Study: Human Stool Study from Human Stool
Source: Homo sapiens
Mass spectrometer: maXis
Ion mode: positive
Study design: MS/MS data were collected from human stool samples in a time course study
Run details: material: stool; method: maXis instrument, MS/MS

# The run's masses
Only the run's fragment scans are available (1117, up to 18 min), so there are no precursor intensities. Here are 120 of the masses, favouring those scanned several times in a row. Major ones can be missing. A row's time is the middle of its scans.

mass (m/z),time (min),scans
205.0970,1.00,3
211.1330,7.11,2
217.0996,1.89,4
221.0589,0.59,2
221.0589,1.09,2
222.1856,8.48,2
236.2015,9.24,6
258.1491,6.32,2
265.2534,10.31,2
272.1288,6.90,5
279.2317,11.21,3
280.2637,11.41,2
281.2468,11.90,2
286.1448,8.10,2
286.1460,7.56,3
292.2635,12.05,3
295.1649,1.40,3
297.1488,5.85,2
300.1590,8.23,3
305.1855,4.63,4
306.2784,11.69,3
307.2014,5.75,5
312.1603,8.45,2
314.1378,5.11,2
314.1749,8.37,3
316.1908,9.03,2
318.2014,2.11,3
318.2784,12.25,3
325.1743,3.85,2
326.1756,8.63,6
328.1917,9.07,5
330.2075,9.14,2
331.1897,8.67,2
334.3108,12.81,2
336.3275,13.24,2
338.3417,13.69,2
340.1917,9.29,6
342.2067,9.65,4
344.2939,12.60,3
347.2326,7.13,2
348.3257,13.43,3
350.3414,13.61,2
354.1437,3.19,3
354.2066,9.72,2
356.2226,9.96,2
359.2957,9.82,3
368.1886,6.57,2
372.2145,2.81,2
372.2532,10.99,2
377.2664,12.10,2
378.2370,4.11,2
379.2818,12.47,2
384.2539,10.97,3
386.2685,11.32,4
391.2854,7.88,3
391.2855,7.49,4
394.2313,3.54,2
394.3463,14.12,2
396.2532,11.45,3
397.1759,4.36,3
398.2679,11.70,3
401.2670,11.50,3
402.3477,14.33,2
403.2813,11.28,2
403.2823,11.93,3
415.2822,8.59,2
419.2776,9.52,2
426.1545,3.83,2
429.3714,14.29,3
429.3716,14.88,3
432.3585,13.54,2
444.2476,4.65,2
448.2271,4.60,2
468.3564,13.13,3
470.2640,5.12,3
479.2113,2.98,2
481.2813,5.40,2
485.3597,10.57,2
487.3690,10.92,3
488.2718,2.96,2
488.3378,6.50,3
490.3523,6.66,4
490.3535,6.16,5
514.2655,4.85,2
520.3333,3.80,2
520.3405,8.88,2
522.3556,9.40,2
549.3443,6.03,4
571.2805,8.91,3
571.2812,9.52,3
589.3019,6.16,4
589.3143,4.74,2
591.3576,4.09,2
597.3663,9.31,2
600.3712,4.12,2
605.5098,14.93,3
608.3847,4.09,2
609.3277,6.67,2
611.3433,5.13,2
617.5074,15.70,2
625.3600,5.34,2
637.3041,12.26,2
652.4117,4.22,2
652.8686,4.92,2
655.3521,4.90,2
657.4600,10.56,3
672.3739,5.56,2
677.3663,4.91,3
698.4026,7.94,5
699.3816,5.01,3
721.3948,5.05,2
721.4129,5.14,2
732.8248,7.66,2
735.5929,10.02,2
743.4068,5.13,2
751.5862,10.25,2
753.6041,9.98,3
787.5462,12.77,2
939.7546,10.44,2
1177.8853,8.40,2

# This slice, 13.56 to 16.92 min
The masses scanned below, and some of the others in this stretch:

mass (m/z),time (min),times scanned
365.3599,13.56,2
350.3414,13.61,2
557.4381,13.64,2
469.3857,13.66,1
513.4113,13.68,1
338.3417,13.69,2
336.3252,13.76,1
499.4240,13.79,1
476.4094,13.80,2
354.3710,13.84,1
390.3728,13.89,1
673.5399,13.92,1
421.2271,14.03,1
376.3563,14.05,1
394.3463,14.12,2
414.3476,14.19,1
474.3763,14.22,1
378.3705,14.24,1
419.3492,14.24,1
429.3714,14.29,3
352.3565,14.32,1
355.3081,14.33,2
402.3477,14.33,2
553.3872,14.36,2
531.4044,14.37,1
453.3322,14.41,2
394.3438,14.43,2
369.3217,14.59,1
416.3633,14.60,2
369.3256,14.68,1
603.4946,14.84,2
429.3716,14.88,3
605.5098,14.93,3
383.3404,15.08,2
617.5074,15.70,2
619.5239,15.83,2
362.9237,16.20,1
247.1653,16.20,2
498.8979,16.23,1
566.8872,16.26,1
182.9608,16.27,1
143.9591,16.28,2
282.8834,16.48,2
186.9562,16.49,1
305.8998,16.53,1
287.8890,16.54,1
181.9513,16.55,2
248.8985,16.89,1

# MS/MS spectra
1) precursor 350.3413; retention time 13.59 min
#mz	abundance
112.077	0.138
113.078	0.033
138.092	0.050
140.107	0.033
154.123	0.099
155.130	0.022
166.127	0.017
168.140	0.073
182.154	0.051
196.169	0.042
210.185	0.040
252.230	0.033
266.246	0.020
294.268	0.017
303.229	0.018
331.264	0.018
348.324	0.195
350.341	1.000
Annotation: Assigned ions: 154.123 C9H16NO+, 112.077 C6H10NO+. Ion formula probably C23H44NO+. (p = 0.57).
Ranked candidates for C23H43NO [M+H]+: 2-methylidene-4-(3-methyloctadecan-3-yl)-3H-1,3-oxazole, C=C1NC(C(C)(CC)CCCCCCCCCCCCCCC)=CO1: 0.20; not listed: 0.80

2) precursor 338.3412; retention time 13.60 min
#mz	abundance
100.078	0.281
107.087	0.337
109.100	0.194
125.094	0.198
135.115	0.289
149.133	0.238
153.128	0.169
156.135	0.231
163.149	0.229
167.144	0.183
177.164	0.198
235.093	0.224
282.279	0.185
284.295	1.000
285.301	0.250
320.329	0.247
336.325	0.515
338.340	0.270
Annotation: Mass differences fit C4H8 to 282.279. Assigned product ions: 284.295 C18H38NO+, 163.149 C12H19+, 149.133 C11H17+, 107.087 C8H11+. Composition C22H44NO+; not identified further.

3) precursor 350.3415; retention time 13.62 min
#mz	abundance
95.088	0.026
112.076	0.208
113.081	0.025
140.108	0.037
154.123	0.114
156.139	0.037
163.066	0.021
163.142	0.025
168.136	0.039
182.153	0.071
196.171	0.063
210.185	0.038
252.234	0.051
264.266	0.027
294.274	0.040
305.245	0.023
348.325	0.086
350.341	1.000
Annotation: Assigned ions: 252.234 C16H30NO+, 210.185 C13H24NO+, 196.171 C12H22NO+, 182.153 C11H20NO+, 154.123 C9H16NO+, 112.076 C6H10NO+. Composition C23H44NO+; not identified further. (p = 0.92)

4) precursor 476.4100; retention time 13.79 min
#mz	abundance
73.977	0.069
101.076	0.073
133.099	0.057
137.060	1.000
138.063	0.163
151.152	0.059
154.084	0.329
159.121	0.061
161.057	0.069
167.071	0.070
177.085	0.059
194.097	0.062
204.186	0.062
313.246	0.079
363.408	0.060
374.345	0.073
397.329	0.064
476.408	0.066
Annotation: Fragments: 374.345 C25H44NO+, 167.071 C9H11O3+, 137.060 C8H9O2+. Composition C30H54NO3+; not identified further. (p = 0.98)

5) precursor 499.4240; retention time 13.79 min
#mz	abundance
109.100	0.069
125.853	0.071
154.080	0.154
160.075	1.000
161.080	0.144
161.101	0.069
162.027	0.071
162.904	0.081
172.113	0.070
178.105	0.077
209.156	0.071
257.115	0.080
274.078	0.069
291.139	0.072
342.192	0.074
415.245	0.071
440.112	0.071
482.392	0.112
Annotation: Fragment formulas: 209.156 C13H21O2+, 172.113 C12H14N+, 160.075 C10H10NO+. [M+H]+ of C32H54N2O2; a weak lead is N-behenoyl-5-hydroxytryptamide, CCCCCCCCCCCCCCCCCCCCCC(=O)NCCc1c[nH]c2ccc(O)cc12 or something close to it. (p = 0.56).
Ranked candidates for C32H54N2O2 [M+H]+: N-behenoyl-5-hydroxytryptamide, CCCCCCCCCCCCCCCCCCCCCC(=O)NCCc1c[nH]c2ccc(O)cc12: 0.34; not listed: 0.66

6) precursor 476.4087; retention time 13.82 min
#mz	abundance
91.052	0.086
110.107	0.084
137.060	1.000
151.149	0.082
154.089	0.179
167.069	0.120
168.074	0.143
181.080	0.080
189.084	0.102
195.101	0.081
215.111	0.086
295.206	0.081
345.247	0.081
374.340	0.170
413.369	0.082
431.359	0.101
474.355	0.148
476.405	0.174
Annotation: Assigned product ions: 374.340 C25H44NO+, 195.101 C11H15O3+, 151.149 C11H19+, 137.060 C8H9O2+. Ion formula probably C30H54NO3+. (p = 0.57).
Ranked candidates for C30H53NO3 [M+H]+: CCCCCCCCCCCCCCCCCCCCCC(=O)NCc1ccc(O)c(OC)c1 (in silico): 0.11; not listed: 0.89

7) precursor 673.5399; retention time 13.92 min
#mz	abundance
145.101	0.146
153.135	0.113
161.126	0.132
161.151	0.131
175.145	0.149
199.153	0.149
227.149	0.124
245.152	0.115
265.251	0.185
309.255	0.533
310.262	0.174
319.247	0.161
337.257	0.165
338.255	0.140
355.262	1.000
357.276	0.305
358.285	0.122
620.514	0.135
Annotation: Peaks explained: 355.262 C24H35O2+, 337.257 C17H37O6+, 265.251 C18H33O+. [M+H]+ of C42H72O6; probably CCCCCCCCC=CCCCCCCCC(=O)OC1CCC2(C)C(C1)CC(O)C1C2CC(O)C2(C)C(C(C)CCC(=O)O)CCC12 or a near isomer.

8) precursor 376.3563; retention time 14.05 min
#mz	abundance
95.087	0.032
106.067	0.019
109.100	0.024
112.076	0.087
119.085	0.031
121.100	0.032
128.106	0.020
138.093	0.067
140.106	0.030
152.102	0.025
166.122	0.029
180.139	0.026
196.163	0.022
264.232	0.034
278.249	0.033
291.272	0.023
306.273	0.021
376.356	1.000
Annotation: Tentative formulas, best first: C25H46NO+, score 0.67. Top candidate: [M+H]+ of C25H45NO. Under C25H46NO+: peaks explained: 278.249 C18H32NO+, 264.232 C17H30NO+, 138.093 C8H12NO+, 112.076 C6H10NO+.

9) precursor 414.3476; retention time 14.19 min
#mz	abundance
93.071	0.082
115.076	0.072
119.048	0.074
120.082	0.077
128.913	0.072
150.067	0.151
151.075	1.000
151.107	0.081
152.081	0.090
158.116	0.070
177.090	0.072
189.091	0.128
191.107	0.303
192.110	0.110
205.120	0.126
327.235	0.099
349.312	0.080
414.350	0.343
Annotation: Fragments with one fitting formula: 151.107 C5H15N2O3+, 120.082 C8H10N+, 93.071 C7H9+. Tentative formulas, best first: C26H44N3O+, score 0.21.

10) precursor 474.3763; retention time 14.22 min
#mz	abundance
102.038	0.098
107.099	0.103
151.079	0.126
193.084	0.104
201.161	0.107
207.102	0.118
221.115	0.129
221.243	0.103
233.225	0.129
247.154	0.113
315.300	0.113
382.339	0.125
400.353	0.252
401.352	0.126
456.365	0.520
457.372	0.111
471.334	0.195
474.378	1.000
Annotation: Mass differences fit H2O to 456.365.

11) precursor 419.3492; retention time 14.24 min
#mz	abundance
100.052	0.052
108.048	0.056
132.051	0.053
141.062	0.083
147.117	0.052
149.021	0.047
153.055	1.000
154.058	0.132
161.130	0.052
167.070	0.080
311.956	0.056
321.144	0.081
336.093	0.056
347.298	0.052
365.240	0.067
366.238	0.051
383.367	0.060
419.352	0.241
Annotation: Likely formula C27H46O3 ([M+H]+, ion C27H47O3+). A better scan would help confirm this. (p = 0.70)

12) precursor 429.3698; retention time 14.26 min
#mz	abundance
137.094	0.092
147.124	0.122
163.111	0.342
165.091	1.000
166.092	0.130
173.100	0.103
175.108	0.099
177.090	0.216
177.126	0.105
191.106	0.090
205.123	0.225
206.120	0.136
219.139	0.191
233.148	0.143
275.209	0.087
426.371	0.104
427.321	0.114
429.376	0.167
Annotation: Ion formula probably C29H49O2+. A better scan would help confirm this. (p = 0.90)

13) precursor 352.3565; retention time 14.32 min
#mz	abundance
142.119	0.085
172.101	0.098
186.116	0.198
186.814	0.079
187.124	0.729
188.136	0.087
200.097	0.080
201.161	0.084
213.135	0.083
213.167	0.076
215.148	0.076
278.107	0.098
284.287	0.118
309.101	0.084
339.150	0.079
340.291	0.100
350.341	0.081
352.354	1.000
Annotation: Not annotated.

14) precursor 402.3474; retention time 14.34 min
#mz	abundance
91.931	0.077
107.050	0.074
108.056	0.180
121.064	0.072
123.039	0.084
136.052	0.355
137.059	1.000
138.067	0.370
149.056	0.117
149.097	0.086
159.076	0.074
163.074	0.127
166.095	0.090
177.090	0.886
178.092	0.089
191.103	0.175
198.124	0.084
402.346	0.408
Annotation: Fragments with one fitting formula: 107.050 C7H7O+. Tentative formulas, best first: C25H44N3O+, score 0.35.

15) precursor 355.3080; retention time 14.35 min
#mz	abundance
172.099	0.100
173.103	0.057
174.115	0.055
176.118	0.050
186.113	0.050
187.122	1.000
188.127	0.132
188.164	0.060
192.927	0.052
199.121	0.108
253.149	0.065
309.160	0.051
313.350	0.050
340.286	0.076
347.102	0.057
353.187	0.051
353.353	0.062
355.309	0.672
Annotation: Ion formula probably C24H39N2+. A better scan would help confirm this. (p = 0.68)

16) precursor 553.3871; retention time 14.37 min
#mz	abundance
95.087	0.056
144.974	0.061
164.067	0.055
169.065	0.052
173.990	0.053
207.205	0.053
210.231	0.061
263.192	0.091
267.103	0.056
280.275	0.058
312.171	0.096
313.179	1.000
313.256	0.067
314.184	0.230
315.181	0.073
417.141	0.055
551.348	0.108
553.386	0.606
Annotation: Fragments: 313.256 C22H33O+, 169.065 C12H9O+. [M+Na]+ of C33H54O5; a weak lead is vitamin e succinate, Cc1c(C)c2c(c(C)c1OC(=O)CCC(=O)O)CCC(C)(CCCC(C)CCCC(C)CCCC(C)C)O2 or something close to it. (p = 0.56)

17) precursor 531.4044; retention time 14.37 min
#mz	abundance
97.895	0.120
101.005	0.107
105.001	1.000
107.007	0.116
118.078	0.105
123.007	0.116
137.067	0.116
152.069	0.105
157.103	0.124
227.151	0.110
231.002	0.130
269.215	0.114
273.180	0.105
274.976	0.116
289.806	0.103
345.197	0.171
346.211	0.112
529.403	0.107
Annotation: Elutes with scan 16, and the two masses fit one molecule, C33H54O5, as [M+Na]+ there and [M+H]+ here. Going by this scan only: Composition C30H59O5S+; not identified further. A better scan would help confirm this.

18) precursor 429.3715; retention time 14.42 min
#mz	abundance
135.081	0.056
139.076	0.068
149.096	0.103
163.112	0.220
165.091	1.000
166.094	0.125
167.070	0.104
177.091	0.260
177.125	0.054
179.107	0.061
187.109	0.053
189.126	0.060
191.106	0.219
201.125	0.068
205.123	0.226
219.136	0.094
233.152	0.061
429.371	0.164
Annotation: Fragments: 205.123 C13H17O2+, 177.091 C11H13O2+, 165.091 C10H13O2+, 163.112 C11H15O+. Composition C29H49O2+; not identified further. (p = 0.98).
Ranked candidates for C29H48O2 [M+H]+: Cc1c(C)c2c(c(C)c1O)CCC(C)(C=CCC(C)CCCC(C)CCCC(C)C)O2: 0.26; not listed: 0.74

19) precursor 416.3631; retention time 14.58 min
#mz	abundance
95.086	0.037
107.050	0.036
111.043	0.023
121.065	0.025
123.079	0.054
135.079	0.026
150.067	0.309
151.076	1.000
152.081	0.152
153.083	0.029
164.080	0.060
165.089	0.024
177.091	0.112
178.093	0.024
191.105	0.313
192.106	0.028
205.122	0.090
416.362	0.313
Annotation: Tentative formulas, best first: C26H46N3O+, score 0.16.

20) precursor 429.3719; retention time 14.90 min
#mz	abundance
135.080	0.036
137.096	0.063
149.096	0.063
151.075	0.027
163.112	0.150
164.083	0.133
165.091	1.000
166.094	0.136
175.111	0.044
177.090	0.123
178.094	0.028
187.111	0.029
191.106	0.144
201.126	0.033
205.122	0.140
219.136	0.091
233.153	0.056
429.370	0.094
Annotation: Assigned ions: 205.122 C13H17O2+, 191.106 C12H15O2+, 165.091 C10H13O2+, 163.112 C11H15O+. Likely formula C29H48O2 ([M+H]+, ion C29H49O2+). (p = 0.74) Class: Prenol lipids.

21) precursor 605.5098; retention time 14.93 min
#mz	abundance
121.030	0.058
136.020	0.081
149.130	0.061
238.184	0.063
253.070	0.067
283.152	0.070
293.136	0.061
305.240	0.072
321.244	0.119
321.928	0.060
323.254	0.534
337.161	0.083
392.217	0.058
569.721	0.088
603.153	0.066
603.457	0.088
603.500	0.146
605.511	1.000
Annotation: Tentative formulas, best first: C33H69N2O7+, score 0.10.

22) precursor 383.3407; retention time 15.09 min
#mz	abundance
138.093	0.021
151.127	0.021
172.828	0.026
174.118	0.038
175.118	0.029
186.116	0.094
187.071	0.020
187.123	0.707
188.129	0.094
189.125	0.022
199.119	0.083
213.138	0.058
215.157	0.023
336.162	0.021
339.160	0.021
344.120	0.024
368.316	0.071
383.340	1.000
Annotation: Ion formula probably C26H43N2+. A better scan would help confirm this. (p = 0.68)

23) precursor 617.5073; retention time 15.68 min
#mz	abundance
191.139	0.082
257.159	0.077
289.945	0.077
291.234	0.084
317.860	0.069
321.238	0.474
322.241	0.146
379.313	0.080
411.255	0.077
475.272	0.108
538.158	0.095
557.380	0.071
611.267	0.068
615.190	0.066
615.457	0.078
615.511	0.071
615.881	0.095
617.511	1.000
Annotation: Ion formula probably C37H70NaO5+. A better scan would help confirm this.

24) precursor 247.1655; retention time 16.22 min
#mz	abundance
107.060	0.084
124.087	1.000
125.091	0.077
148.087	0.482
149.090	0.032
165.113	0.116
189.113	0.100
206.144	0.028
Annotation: Peaks explained: 148.087 C8H10N3+, 124.087 C6H10N3+. Ion formula probably C12H19N6+. (p = 0.74)

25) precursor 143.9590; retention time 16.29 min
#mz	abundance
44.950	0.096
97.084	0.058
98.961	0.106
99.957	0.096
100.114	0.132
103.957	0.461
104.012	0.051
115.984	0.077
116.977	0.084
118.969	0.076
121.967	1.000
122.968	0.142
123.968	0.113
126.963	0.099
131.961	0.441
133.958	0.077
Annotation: Likely inorganic or metal-containing ion. (p = 0.80)

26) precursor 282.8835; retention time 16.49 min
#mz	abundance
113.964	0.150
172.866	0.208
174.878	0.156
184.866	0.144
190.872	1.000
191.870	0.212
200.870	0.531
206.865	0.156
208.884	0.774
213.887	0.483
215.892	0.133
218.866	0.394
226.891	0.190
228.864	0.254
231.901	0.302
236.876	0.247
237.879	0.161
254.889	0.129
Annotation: Likely inorganic or metal-containing ion. (p = 0.80)

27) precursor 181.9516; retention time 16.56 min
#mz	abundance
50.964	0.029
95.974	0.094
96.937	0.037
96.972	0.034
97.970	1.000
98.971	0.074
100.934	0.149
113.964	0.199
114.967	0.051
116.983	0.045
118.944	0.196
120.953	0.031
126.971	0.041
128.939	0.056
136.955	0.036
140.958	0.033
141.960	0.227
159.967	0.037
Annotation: Likely inorganic or metal-containing ion. (p = 0.80)

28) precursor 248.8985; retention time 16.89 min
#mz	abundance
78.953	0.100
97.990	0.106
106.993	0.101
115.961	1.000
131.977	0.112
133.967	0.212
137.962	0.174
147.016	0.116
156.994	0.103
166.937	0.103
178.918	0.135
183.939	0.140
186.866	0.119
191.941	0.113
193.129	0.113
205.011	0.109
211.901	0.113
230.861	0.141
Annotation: Ion formula probably C8H3BrNaOS+. Some main peaks are unassigned, so the spectrum may be mixed.

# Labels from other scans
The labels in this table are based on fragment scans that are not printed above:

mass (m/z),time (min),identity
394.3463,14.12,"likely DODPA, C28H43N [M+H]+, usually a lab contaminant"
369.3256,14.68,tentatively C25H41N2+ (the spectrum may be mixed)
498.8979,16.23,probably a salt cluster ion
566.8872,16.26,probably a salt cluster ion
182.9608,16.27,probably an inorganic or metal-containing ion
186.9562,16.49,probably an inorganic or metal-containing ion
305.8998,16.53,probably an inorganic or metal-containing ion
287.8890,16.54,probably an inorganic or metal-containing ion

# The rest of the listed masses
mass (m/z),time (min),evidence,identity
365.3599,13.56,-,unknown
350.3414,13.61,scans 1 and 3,tentatively C23H44NO+
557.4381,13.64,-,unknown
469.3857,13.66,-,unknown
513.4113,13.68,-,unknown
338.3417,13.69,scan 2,probably C22H44NO+
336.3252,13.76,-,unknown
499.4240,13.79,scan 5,"tentatively N-behenoyl-5-hydroxytryptamide or an isomer, C32H54N2O2 [M+H]+"
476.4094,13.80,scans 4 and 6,C30H54NO3+
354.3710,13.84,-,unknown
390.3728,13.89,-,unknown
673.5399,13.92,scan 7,"likely CCCCCCCCC=CCCCCCCCC(=O)OC1CCC2(C)C(C1)CC(O)C1C2CC(O)C2(C)C(C(C)CCC(=O)O)CCC12 or an isomer, C42H72O6 [M+H]+"
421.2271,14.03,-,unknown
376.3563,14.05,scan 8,unknown
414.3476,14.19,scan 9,unknown
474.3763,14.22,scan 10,unknown
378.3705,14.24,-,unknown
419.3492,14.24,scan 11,probably C27H46O3 [M+H]+
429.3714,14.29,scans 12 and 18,tentatively C29H49O2+
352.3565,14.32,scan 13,unknown
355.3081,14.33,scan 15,tentatively C24H39N2+
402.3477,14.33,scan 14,unknown
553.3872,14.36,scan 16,"tentatively vitamin e succinate or an isomer, C33H54O5 [M+Na]+"
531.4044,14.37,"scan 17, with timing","probably C30H59O5S+, though it may just be [M+H]+ of the molecule that gives 553.3872 (tentatively vitamin e succinate or an isomer)"
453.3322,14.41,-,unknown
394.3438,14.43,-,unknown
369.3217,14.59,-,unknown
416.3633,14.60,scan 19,unknown
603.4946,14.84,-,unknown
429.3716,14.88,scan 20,probably C29H48O2 [M+H]+
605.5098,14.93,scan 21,unknown
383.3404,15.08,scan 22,tentatively C26H43N2+
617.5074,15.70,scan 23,tentatively C37H70NaO5+
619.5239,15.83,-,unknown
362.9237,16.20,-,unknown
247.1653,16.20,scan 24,tentatively C12H19N6+
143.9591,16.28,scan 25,probably an inorganic or metal-containing ion
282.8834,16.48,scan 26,probably an inorganic or metal-containing ion
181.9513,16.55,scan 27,probably an inorganic or metal-containing ion
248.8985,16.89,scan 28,tentatively C8H3BrNaOS+ (the spectrum may be mixed)